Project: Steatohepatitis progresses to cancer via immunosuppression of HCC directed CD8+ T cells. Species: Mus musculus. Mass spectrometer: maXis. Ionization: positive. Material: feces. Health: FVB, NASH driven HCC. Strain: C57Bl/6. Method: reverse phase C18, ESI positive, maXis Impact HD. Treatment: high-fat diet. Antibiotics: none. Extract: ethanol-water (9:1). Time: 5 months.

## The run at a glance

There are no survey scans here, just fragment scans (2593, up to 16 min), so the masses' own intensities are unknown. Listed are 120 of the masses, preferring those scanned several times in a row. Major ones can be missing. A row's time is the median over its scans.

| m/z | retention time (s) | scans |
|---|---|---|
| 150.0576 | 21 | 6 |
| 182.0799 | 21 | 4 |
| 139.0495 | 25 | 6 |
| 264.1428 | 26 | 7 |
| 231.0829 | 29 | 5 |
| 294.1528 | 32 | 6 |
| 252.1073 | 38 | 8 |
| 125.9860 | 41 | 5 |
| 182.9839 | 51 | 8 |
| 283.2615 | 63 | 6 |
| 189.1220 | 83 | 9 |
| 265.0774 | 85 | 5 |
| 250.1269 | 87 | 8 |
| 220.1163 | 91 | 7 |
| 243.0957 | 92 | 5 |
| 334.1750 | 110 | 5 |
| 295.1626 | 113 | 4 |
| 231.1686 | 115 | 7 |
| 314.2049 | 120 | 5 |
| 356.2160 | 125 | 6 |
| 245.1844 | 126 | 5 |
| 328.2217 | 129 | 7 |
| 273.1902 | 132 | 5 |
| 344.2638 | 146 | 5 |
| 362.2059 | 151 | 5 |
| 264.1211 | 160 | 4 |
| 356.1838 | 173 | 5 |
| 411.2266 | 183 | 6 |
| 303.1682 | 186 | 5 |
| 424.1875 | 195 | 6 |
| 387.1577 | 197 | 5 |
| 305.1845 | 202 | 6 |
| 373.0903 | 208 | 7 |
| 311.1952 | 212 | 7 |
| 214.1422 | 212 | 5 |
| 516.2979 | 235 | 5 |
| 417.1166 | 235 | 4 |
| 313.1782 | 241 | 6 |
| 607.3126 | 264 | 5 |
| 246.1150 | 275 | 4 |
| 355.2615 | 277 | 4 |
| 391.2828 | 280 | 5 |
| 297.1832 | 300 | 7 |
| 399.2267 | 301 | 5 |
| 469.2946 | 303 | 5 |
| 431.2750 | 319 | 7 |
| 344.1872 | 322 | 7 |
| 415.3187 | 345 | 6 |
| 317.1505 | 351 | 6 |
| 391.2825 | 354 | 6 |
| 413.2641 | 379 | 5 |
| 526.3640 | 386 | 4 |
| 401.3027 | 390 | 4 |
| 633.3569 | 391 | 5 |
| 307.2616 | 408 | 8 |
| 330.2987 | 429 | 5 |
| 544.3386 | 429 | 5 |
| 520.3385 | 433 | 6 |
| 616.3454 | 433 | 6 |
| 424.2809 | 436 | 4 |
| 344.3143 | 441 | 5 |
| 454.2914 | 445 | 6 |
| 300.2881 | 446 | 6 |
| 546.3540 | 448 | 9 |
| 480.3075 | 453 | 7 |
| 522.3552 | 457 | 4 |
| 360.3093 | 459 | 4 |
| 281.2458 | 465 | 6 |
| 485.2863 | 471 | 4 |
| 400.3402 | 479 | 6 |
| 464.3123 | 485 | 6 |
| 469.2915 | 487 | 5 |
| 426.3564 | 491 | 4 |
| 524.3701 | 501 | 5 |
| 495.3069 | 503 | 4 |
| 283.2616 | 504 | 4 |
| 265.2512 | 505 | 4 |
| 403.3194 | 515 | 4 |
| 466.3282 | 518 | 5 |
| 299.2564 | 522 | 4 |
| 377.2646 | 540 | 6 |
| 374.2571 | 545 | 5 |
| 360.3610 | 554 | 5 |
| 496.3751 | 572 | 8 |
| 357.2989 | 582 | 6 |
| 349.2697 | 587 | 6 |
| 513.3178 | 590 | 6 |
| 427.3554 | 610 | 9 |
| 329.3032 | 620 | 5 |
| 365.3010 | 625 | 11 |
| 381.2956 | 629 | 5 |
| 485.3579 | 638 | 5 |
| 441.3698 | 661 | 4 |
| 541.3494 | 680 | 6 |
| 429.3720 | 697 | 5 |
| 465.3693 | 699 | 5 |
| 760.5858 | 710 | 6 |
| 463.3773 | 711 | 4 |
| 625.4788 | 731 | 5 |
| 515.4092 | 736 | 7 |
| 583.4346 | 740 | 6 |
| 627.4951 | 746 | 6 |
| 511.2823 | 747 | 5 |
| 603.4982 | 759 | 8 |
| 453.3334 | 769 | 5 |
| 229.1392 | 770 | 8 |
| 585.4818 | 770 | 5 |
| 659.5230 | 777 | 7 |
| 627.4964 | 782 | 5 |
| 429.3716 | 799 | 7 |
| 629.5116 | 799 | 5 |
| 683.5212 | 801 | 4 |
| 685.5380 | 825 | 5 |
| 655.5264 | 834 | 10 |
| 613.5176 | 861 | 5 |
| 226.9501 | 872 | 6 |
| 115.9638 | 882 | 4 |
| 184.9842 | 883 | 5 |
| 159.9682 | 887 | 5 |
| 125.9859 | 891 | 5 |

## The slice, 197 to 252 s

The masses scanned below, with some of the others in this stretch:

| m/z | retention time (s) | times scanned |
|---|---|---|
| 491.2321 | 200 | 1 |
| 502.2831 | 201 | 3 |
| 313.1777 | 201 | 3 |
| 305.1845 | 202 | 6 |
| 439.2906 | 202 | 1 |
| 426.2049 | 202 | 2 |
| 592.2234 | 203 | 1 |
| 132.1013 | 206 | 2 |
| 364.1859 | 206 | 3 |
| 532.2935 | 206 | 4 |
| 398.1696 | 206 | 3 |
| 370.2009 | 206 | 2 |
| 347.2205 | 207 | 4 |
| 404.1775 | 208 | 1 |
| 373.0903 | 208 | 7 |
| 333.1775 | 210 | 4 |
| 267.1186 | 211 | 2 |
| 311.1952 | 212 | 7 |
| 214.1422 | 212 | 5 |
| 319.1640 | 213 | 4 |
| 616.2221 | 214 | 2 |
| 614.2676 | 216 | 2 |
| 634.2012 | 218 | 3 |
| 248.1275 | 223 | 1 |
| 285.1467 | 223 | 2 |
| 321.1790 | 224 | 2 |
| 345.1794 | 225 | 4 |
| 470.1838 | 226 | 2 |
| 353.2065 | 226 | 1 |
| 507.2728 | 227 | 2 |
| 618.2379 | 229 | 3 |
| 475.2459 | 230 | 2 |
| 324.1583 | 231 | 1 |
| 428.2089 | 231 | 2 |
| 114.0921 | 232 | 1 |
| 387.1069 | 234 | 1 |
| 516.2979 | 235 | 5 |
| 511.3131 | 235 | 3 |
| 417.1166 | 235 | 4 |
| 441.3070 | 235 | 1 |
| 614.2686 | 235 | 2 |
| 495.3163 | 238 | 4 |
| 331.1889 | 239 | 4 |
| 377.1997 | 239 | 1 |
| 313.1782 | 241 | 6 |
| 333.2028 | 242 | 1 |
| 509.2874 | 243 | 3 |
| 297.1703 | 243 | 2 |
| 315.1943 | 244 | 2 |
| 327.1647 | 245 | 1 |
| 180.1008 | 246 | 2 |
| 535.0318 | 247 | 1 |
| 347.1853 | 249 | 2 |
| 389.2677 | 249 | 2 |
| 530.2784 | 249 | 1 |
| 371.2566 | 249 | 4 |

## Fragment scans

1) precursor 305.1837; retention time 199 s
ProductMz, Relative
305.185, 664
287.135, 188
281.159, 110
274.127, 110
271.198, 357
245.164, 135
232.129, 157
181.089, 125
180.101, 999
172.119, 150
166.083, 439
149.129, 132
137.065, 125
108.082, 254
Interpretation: Best ion formula, uncertain: C17H25N2O3+. A better scan would help confirm this.

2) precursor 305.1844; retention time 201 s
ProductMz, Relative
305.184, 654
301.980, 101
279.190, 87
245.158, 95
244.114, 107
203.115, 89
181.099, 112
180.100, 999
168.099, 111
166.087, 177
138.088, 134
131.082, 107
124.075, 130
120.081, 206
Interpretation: C17H25N2O3+; most likely C17H24N2O3 as [M+H]+. No structure assigned. A better scan would help confirm this. (p = 0.75).
Peaks:
  305.184 = precursor
  203.115 = C12H15N2O+
  181.099 = C14H13+
  180.100 = C10H14NO2+
  168.099 = C9H14NO2+
  166.087 = C9H12NO2+
  131.082 = C5H11N2O2+
  124.075 = C7H10NO+
  120.081 = C8H10N+

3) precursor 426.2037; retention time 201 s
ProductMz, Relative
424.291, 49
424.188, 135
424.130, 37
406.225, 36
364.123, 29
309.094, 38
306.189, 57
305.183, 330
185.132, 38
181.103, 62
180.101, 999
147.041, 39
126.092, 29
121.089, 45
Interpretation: Tentative formulas, best first: C23H28N3O5+ 0.20. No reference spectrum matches.

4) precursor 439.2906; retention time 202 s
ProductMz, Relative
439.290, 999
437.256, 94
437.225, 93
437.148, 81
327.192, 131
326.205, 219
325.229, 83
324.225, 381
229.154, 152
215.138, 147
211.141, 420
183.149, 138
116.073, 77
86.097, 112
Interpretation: C22H39N4O5+; most likely C22H38N4O5 as [M+H]+. No structure assigned. (p = 0.92). Likely class: Polypeptides. A better scan would help confirm this.
Peaks:
  439.290 = precursor
  326.205 = C16H28N3O4+
  324.225 = C17H30N3O3+
  229.154 = C11H21N2O3+
  215.138 = C10H19N2O3+
  211.141 = C11H19N2O2+
  183.149 = C10H19N2O+
  86.097 = C5H12N+
Candidates for C22H38N4O5 [M+H]+, with the chance of each:
  CCC(C)C(N)C(=O)N1CCCC1C(=O)NC(CC(C)C)C(=O)N1CCCC1C(=O)O (in silico) 0.04
  CC(C)CC(N)C(=O)N1CCCC1C(=O)NC(CC(C)C)C(=O)N1CCCC1C(=O)O (in silico) 0.04
  CCC(C)C(NC(=O)C1CCCN1C(=O)C(N)CC(C)C)C(=O)N1CCCC1C(=O)O (in silico) 0.03
  other 0.89

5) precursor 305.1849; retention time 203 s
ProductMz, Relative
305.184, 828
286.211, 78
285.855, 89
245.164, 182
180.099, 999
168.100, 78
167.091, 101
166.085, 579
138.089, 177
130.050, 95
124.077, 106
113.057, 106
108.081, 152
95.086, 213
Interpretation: Composition C17H25N2O3+; not identified further. (p = 0.98).
Peaks:
  305.184 = precursor
  245.164 = C15H21N2O+ (C2H4O2 lost)
  180.099 = C10H14NO2+
  168.100 = C9H14NO2+
  166.085 = C9H12NO2+
  138.089 = C8H12NO+
  130.050 = C5H8NO3+
  124.077 = C7H10NO+
  113.057 = C6H9O2+
  108.081 = C7H10N+
  95.086 = C7H11+

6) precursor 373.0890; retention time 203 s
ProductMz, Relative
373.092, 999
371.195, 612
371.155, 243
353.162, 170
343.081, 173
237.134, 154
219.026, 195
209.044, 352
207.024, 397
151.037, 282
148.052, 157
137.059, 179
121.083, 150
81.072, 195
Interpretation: Best ion formula, uncertain: C19H17O8+. A better scan would help confirm this.

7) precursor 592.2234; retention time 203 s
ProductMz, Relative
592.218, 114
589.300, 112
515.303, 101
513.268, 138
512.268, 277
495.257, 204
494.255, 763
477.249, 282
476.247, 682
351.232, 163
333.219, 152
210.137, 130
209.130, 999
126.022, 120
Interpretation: Best ion formula, uncertain: C26H42NO10S2+. A better scan would help confirm this. (p = 0.66).
Peaks:
  592.218 = precursor
  513.268 = C26H41O10+ (HNS2 lost)
  512.268 = C26H42NO7S+ (SO3 lost)
  494.255 = C26H40NO6S+ (H2O4S lost)
  209.130 = C16H17+
  126.022 = C2H8NO3S+

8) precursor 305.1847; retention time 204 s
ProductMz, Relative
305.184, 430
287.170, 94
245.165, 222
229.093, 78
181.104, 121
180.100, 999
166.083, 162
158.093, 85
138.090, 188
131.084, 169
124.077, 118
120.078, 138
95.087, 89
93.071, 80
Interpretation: Best ion formula, uncertain: C17H25N2O3+. A better scan would help confirm this. (p = 0.74).
Peaks:
  305.184 = precursor
  245.165 = C15H21N2O+ (C2H4O2 lost)
  180.100 = C10H14NO2+
  138.090 = C8H12NO+
  131.084 = C10H11+
  120.078 = C8H10N+
  93.071 = C7H9+

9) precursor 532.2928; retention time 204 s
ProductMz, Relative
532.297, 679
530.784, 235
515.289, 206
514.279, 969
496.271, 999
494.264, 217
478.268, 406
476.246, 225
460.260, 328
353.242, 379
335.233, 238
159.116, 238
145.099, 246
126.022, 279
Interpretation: C26H46NO8S+; most likely C26H45NO8S as [M+H]+. No structure assigned. (p = 0.90). Likely class: Steroids and steroid derivatives. A better scan would help confirm this.
Peaks:
  514.279 = C26H44NO7S+ (H2O lost)
  496.271 = C26H42NO6S+ (2 H2O lost)
  353.242 = C24H33O2+
  335.233 = C24H31O+
  159.116 = C12H15+
  145.099 = C11H13+
  126.022 = C2H8NO3S+

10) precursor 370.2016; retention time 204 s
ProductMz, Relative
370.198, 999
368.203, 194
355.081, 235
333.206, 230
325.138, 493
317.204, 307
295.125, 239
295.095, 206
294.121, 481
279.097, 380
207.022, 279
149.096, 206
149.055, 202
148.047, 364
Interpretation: Best ion formula, uncertain: C22H28NO4+. Some main peaks are unassigned, so the spectrum may be mixed.

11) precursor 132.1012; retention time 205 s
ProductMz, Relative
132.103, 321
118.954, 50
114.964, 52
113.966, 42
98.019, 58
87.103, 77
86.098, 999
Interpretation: Tentatively Leucine, CC(C)CC(N)C(=O)O or a related isomer (C6H13NO2, [M+H]+). (p = 0.51). Likely class: Carboxylic acids and derivatives.
Peaks:
  132.103 = precursor
  86.098 = C5H12N+ (CH2O2 lost)

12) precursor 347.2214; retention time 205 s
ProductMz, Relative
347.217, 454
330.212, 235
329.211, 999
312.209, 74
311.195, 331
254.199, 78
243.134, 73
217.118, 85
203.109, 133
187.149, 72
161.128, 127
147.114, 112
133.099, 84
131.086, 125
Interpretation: C21H31O4+; most likely C21H30O4 as [M+H]+. No structure assigned. (p = 0.77).
Peaks:
  347.217 = precursor
  329.211 = C21H29O3+ (H2O lost)
  311.195 = C21H27O2+ (2 H2O lost)
  243.134 = C16H19O2+
  133.099 = C10H13+
  131.086 = C10H11+

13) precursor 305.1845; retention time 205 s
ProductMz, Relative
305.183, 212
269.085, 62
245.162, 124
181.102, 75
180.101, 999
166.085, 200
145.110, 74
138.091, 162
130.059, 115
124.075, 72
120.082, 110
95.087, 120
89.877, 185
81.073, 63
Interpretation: Best ion formula, uncertain: C17H25N2O3+. A better scan would help confirm this. (p = 0.73).
Peaks:
  305.183 = precursor
  245.162 = C15H21N2O+ (C2H4O2 lost)
  180.101 = C10H14NO2+
  166.085 = C9H12NO2+
  138.091 = C8H12NO+
  124.075 = C7H10NO+
  120.082 = C8H10N+

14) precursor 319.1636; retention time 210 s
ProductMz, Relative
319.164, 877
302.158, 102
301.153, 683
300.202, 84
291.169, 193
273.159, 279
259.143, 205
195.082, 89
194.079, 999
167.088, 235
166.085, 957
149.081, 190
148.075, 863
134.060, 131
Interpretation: C17H23N2O4+; most likely C17H22N2O4 as [M+H]+. No structure assigned. (p = 0.94).
Peaks:
  319.164 = precursor
  301.153 = C17H21N2O3+ (H2O lost)
  291.169 = C16H23N2O3+ (CO lost)
  273.159 = C16H21N2O2+ (CH2O2 lost)
  259.143 = C15H19N2O2+ (C2H4O2 lost)
  194.079 = C10H12NO3+
  166.085 = C9H12NO2+
  148.075 = C9H10NO+
  134.060 = C8H8NO+

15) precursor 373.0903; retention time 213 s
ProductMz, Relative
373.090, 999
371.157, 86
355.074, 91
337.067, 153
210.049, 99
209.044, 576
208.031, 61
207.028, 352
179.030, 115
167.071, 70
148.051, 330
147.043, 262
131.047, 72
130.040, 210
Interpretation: C19H17O8+; most likely C19H16O8 as [M+H]+. No structure assigned. (p = 0.92). Likely class: Coumarinolignans.
Peaks:
  373.090 = precursor
  337.067 = C19H13O6+ (2 H2O lost)
  209.044 = C10H9O5+
  207.028 = C10H7O5+
  167.071 = C9H11O3+
  147.043 = C9H7O2+
  131.047 = C9H7O+
Candidates for C19H16O8 [M+H]+, with the chance of each:
  COc1c2c(cc3ccc(=O)oc13)OC(c1ccc(O)c(O)c1)C(CO)O2 0.12
  COc1cc2ccc(=O)oc2c2c1OC(c1ccc(O)c(O)c1)C(CO)O2 (in silico) 0.06
  COc1cc2ccc(=O)oc2c2c1OC(CO)C(c1ccc(O)c(O)c1)O2 (in silico) 0.04
  other 0.78

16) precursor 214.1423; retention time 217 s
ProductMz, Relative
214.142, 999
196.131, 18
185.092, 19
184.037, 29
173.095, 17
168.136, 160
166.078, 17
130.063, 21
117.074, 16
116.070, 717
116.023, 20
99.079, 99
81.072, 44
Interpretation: C11H20NO3+; most likely C11H19NO3 as [M+H]+. No structure assigned. (p = 0.98). Likely class: Carboxylic acids and derivatives.
Peaks:
  214.142 = precursor
  168.136 = C10H18NO+ (CH2O2 lost)
  116.070 = C5H10NO2+ (C6H10O lost)
  99.079 = C6H11O+
Candidates for C11H19NO3 [M+H]+, with the chance of each:
  1-(4-methylpentanoyl)pyrrolidine-2-carboxylic acid, CC(C)CCC(=O)N1CCCC1C(=O)O (in silico) 0.10
  1-hexanoylpyrrolidine-2-carboxylic acid, CCCCCC(=O)N1CCCC1C(=O)O 0.04
  other 0.86

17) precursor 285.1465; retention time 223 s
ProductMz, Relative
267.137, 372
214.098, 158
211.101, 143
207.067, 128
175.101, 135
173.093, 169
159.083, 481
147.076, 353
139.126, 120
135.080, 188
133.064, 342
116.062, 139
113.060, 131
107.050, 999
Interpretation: Best ion formula, uncertain: C18H21O3+. (p = 0.86).
Peaks:
  267.137 = C18H19O2+ (H2O lost)
  173.093 = C12H13O+
  135.080 = C9H11O+
  133.064 = C9H9O+
  113.060 = C6H9O2+
  107.050 = C7H7O+
Candidates for C18H22O4 [M+H-H2O]+, with the chance of each:
  Enterodiol, OCC(Cc1cccc(O)c1)C(CO)Cc1cccc(O)c1 0.26
  other 0.74

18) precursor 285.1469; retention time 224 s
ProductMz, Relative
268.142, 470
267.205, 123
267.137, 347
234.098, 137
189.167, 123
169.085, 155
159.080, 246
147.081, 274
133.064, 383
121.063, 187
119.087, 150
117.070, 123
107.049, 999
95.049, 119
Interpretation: Best ion formula, uncertain: C18H21O3+. (p = 0.87).
Peaks:
  267.137 = C18H19O2+ (H2O lost)
  169.085 = C9H13O3+
  159.080 = C11H11O+
  147.081 = C10H11O+
  133.064 = C9H9O+
  121.063 = C8H9O+
  117.070 = C9H9+
  107.049 = C7H7O+
  95.049 = C6H7O+

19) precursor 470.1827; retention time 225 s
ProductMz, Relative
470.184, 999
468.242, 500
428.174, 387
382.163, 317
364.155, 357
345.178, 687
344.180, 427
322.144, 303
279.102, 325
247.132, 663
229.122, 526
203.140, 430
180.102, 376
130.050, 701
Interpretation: Tentative formulas, best first: C22H32NO8S+ 0.35. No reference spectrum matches.

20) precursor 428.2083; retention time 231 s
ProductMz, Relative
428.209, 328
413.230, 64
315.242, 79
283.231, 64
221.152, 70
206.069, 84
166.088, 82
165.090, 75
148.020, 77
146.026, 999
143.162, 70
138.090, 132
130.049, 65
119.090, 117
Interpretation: Tentative formulas, best first: C21H34NO6S+ 0.09. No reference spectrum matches.

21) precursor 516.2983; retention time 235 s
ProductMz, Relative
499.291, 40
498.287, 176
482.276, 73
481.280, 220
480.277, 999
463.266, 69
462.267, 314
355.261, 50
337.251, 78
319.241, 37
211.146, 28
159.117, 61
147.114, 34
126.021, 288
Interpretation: [M+H]+, C26H45NO7S, CC(CCC(=O)NCCS(=O)(=O)O)C1CCC2C3C(O)C(O)C4CC(O)CCC4(C)C3CCC12C, taurohyocholic acid [level 2]. Class: Lipids and lipid-like molecules / Steroids and steroid derivatives.
Peaks:
  498.287 = C26H44NO6S+ (H2O lost)
  480.277 = C26H42NO5S+ (2 H2O lost)
  463.266 = C23H43O7S+ (C3H3N lost)
  462.267 = C26H40NO4S+ (3 H2O lost)
  126.021 = C2H8NO3S+

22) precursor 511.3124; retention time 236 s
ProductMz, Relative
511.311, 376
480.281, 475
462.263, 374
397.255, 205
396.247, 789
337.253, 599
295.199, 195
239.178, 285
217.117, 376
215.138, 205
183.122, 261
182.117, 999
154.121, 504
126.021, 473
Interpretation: C25H43N4O7+; most likely C25H42N4O7 as [M+H]+. No structure assigned. A better scan would help confirm this. (p = 0.87).
Peaks:
  511.311 = precursor
  396.247 = C20H34N3O5+
  295.199 = C16H27N2O3+
  239.178 = C18H23+
  217.117 = C9H17N2O4+
  215.138 = C10H19N2O3+
  182.117 = C10H16NO2+
  154.121 = C9H16NO+

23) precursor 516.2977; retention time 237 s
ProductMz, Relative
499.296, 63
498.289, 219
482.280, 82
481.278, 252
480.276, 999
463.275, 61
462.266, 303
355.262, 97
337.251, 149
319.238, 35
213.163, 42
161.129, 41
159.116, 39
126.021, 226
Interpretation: Neutral formula C26H45NO7S ([M+H]+); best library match taurohyocholic acid, SMILES CC(CCC(=O)NCCS(=O)(=O)O)C1CCC2C3C(O)C(O)C4CC(O)CCC4(C)C3CCC12C. Class: Steroids and steroid derivatives.
Peaks:
  498.289 = C26H44NO6S+ (H2O lost)
  480.276 = C26H42NO5S+ (2 H2O lost)
  462.266 = C26H40NO4S+ (3 H2O lost)
  319.238 = C24H31+
  126.021 = C2H8NO3S+

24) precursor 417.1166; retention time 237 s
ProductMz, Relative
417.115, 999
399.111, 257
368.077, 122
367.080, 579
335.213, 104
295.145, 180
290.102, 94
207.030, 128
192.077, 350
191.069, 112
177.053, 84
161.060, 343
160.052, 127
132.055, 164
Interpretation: C21H21O9+; most likely C21H20O9 as [M+H]+. No structure assigned. (p = 0.95).
Peaks:
  417.115 = precursor
  367.080 = C20H15O7+
  207.030 = C10H7O5+
  191.069 = C11H11O3+
  177.053 = C10H9O3+
  161.060 = C10H9O2+
Candidates for C21H20O9 [M+H]+, with the chance of each:
  Cleomiscosin C, COc1cc(C2Oc3c(OC)cc4ccc(=O)oc4c3OC2CO)cc(OC)c1O 0.31
  Clemiscosin D, COc1cc(C2Oc3c(c(OC)cc4ccc(=O)oc34)OC2CO)cc(OC)c1O 0.18
  Aleuritin, COc1cc(C2Oc3c(OC)cc4oc(=O)ccc4c3OC2CO)cc(OC)c1O 0.09
  COc1cc2ccc(=O)oc2c2c1OC(CO)C(c1ccc(O)c(OC)c1OC)O2 0.05
  other 0.37

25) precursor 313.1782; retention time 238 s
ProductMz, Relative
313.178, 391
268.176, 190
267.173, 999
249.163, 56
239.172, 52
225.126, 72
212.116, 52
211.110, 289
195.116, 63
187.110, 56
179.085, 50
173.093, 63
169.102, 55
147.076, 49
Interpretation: Composition C20H25O3+; not identified further. (p = 1.00).
Peaks:
  313.178 = precursor
  267.173 = C19H23O+ (CH2O2 lost)
  249.163 = C19H21+ (CH2O2 + H2O lost)
  225.126 = C16H17O+ (C4H8O2 lost)
  211.110 = C15H15O+
  195.116 = C15H15+
  187.110 = C13H15O+
  179.085 = C14H11+

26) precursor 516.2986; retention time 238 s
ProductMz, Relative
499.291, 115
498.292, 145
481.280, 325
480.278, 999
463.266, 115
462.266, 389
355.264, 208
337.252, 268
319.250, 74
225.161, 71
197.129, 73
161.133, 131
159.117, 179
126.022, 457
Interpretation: Formula C26H45NO7S, ion [M+H]+. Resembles taurohyocholic acid (CC(CCC(=O)NCCS(=O)(=O)O)C1CCC2C3C(O)C(O)C4CC(O)CCC4(C)C3CCC12C) but not peak for peak; possibly an isomer. Compound class: Lipids and lipid-like molecules / Steroids and steroid derivatives.
Peaks:
  480.278 = C26H42NO5S+ (2 H2O lost)
  463.266 = C23H43O7S+ (C3H3N lost)
  462.266 = C26H40NO4S+ (3 H2O lost)
  126.022 = C2H8NO3S+

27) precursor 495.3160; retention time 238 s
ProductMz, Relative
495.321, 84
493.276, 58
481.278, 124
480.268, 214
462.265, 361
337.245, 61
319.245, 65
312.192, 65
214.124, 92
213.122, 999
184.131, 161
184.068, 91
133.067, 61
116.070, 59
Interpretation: Best ion formula, uncertain: C25H43N4O6+. (p = 0.62).
Peaks:
  312.192 = C15H26N3O4+
  213.122 = C10H17N2O3+
  184.131 = C10H18NO2+
  116.070 = C5H10NO2+

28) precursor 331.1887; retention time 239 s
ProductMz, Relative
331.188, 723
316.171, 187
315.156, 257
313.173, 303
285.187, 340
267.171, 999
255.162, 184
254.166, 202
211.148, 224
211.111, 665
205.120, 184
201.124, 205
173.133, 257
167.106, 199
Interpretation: C20H27O4+; most likely C20H26O4 as [M+H]+. No structure assigned. (p = 0.80).
Peaks:
  331.188 = precursor
  315.156 = C19H23O4+ (CH4 lost)
  267.171 = C19H23O+ (CH2O2 + H2O lost)
  211.148 = C16H19+
  211.111 = C15H15O+
  205.120 = C13H17O2+
  201.124 = C14H17O+
  173.133 = C13H17+
  167.106 = C10H15O2+
Candidates for C20H26O4 [M+H]+, with the chance of each:
  CC(C)=C1CCC(C)C2(CC(c3ccoc3)OC2=O)C1CCC=O 0.06
  CC1CC=C2C(CCC(O)C2(C)C)C12CC(c1ccoc1)OC2=O 0.05
  CC12C3CC4(C)OC(c5ccoc5)CC4(C)C1CCCC2C(=O)O3 0.03
  other 0.86

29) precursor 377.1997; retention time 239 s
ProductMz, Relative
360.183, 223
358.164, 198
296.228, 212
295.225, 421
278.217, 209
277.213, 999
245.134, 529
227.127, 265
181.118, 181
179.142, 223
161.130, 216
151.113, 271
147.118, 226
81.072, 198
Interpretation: No formula scored well. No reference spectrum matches.

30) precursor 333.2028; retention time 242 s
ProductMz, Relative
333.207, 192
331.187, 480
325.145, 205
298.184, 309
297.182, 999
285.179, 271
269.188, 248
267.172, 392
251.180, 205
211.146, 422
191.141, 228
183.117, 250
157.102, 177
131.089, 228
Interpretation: Best ion formula, uncertain: C20H29O4+. (p = 0.57).
Peaks:
  333.207 = precursor
  297.182 = C20H25O2+ (2 H2O lost)
  269.188 = C19H25O+ (CH2O2 + H2O lost)
  267.172 = C19H23O+
  251.180 = C19H23+
  211.146 = C16H19+
  191.141 = C13H19O+
  183.117 = C14H15+

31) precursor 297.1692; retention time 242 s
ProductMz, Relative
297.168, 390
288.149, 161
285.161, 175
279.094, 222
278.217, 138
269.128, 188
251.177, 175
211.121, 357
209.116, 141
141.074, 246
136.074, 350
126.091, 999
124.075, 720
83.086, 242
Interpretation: By mass alone: 83.086 C6H11+. No formula scored well. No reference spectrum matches.

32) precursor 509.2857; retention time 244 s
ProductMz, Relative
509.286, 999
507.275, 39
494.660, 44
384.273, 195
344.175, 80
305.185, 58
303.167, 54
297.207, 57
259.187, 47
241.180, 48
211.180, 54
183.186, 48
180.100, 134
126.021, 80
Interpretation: C23H45N2O8S+; most likely C23H44N2O8S as [M+H]+. No structure assigned. A better scan would help confirm this. (p = 0.71).
Peaks:
  509.286 = precursor
  384.273 = C21H38NO5+
  305.185 = C14H29N2O3S+
  259.187 = C14H27O4+
  241.180 = C14H25O3+
  211.180 = C12H23N2O+
  183.186 = C11H23N2+
  180.100 = C10H14NO2+
  126.021 = C2H8NO3S+
Candidates for C23H44N2O8S [M+H]+, with the chance of each:
  C[N+](C)(C)CC(CC(=O)[O-])OC(=O)CCCCCCCCCCCCC(=O)NCCS(=O)(=O)O (in silico) 0.13
  other 0.87

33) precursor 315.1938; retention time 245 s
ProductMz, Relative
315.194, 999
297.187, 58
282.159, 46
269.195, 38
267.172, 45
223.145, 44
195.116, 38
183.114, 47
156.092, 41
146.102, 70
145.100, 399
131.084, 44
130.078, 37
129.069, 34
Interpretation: Best ion formula, uncertain: C20H27O3+. (p = 0.84).
Peaks:
  315.194 = precursor
  267.172 = C19H23O+ (CH4O2 lost)
  223.145 = C17H19+ (C3H8O3 lost)
  195.116 = C15H15+
  183.114 = C14H15+
  145.100 = C11H13+
  131.084 = C10H11+
  129.069 = C10H9+

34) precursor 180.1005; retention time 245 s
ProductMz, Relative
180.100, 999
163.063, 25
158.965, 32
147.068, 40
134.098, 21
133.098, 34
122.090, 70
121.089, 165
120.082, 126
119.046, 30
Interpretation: Composition C10H14NO2+; not identified further. A better scan would help confirm this.

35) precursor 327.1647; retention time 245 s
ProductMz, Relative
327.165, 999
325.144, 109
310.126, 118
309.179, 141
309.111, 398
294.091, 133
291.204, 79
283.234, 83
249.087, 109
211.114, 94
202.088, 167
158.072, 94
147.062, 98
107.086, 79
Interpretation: Best ion formula, uncertain: C17H24N2NaO3+. Another ion of the same compound would help confirm this.

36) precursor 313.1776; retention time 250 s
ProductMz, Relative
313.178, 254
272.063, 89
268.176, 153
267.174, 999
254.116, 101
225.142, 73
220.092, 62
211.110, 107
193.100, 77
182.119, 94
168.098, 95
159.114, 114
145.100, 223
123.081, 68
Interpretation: Comes out with scan 28, and the two masses fit one molecule, C20H26O4, as [M+H]+ there and [M+H-H2O]+ here. So this ion is probably C20H25O3+.
Peaks:
  313.178 = precursor
  267.174 = C19H23O+ (CH2O2 lost)
  211.110 = C15H15O+
  193.100 = C15H13+
  159.114 = C12H15+
  145.100 = C11H13+
  123.081 = C8H11O+

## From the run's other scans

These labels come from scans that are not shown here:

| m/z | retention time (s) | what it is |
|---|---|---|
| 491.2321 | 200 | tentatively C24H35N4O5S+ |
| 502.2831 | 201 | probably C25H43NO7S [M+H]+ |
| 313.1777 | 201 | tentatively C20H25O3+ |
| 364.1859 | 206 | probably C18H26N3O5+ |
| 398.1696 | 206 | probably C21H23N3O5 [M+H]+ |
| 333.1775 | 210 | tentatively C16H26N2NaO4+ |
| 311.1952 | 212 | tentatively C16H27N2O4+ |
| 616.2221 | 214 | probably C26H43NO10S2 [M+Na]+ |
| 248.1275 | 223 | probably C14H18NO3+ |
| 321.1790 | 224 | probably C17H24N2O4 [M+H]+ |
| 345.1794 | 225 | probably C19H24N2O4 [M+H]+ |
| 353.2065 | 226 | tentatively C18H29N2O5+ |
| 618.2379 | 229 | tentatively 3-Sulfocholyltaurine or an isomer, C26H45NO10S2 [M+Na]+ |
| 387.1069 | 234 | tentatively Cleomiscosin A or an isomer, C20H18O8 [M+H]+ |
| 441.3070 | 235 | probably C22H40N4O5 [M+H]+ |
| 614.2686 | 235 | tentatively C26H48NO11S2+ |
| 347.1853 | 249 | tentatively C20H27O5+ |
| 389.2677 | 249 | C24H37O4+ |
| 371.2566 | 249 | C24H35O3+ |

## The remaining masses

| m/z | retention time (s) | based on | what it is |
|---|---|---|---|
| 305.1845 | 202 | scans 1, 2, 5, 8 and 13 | probably C17H24N2O3 [M+H]+ |
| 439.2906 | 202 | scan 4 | probably C22H38N4O5 [M+H]+ |
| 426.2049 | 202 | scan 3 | unassigned |
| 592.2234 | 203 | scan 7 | tentatively C26H42NO10S2+ |
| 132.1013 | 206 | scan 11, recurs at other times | tentatively Leucine or an isomer, C6H13NO2 [M+H]+ (perhaps background, or a peak's tail) |
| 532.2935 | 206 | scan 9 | probably C26H45NO8S [M+H]+ |
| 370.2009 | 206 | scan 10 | tentatively C22H28NO4+ (the spectrum may be mixed) |
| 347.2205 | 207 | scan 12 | probably C21H30O4 [M+H]+ |
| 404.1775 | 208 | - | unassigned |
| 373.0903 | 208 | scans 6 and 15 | probably C19H16O8 [M+H]+ |
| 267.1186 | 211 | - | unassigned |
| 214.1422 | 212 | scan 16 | probably C11H19NO3 [M+H]+ |
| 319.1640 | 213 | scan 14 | probably C17H22N2O4 [M+H]+ |
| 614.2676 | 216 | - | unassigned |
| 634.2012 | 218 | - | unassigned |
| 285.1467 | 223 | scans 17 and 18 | tentatively C18H21O3+ |
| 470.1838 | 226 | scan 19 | unassigned |
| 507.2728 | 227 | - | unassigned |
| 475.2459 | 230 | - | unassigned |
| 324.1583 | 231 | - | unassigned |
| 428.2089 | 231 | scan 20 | unassigned |
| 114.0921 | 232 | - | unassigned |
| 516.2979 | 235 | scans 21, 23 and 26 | putatively taurohyocholic acid, C26H45NO7S [M+H]+ |
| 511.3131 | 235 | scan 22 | probably C25H42N4O7 [M+H]+ |
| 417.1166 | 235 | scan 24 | probably C21H20O9 [M+H]+ |
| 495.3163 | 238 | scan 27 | tentatively C25H43N4O6+ |
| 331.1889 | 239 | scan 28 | probably C20H26O4 [M+H]+ |
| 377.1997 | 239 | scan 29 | unassigned |
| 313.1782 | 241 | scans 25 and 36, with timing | probably [M+H-H2O]+ of the molecule that gives 331.1889 (C20H26O4) |
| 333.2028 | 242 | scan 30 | tentatively C20H29O4+ |
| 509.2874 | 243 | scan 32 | probably C23H44N2O8S [M+H]+ |
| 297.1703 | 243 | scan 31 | unassigned |
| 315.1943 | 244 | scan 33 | tentatively C20H27O3+ |
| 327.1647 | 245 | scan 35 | tentatively C17H24N2NaO3+ |
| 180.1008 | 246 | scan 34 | probably C10H14NO2+ |
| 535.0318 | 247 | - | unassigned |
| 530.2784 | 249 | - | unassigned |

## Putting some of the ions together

- At 239 s, 2 masses probably come from one molecule, C20H26O4: 331.1889 [M+H]+ and 313.1782 [M+H-H2O]+.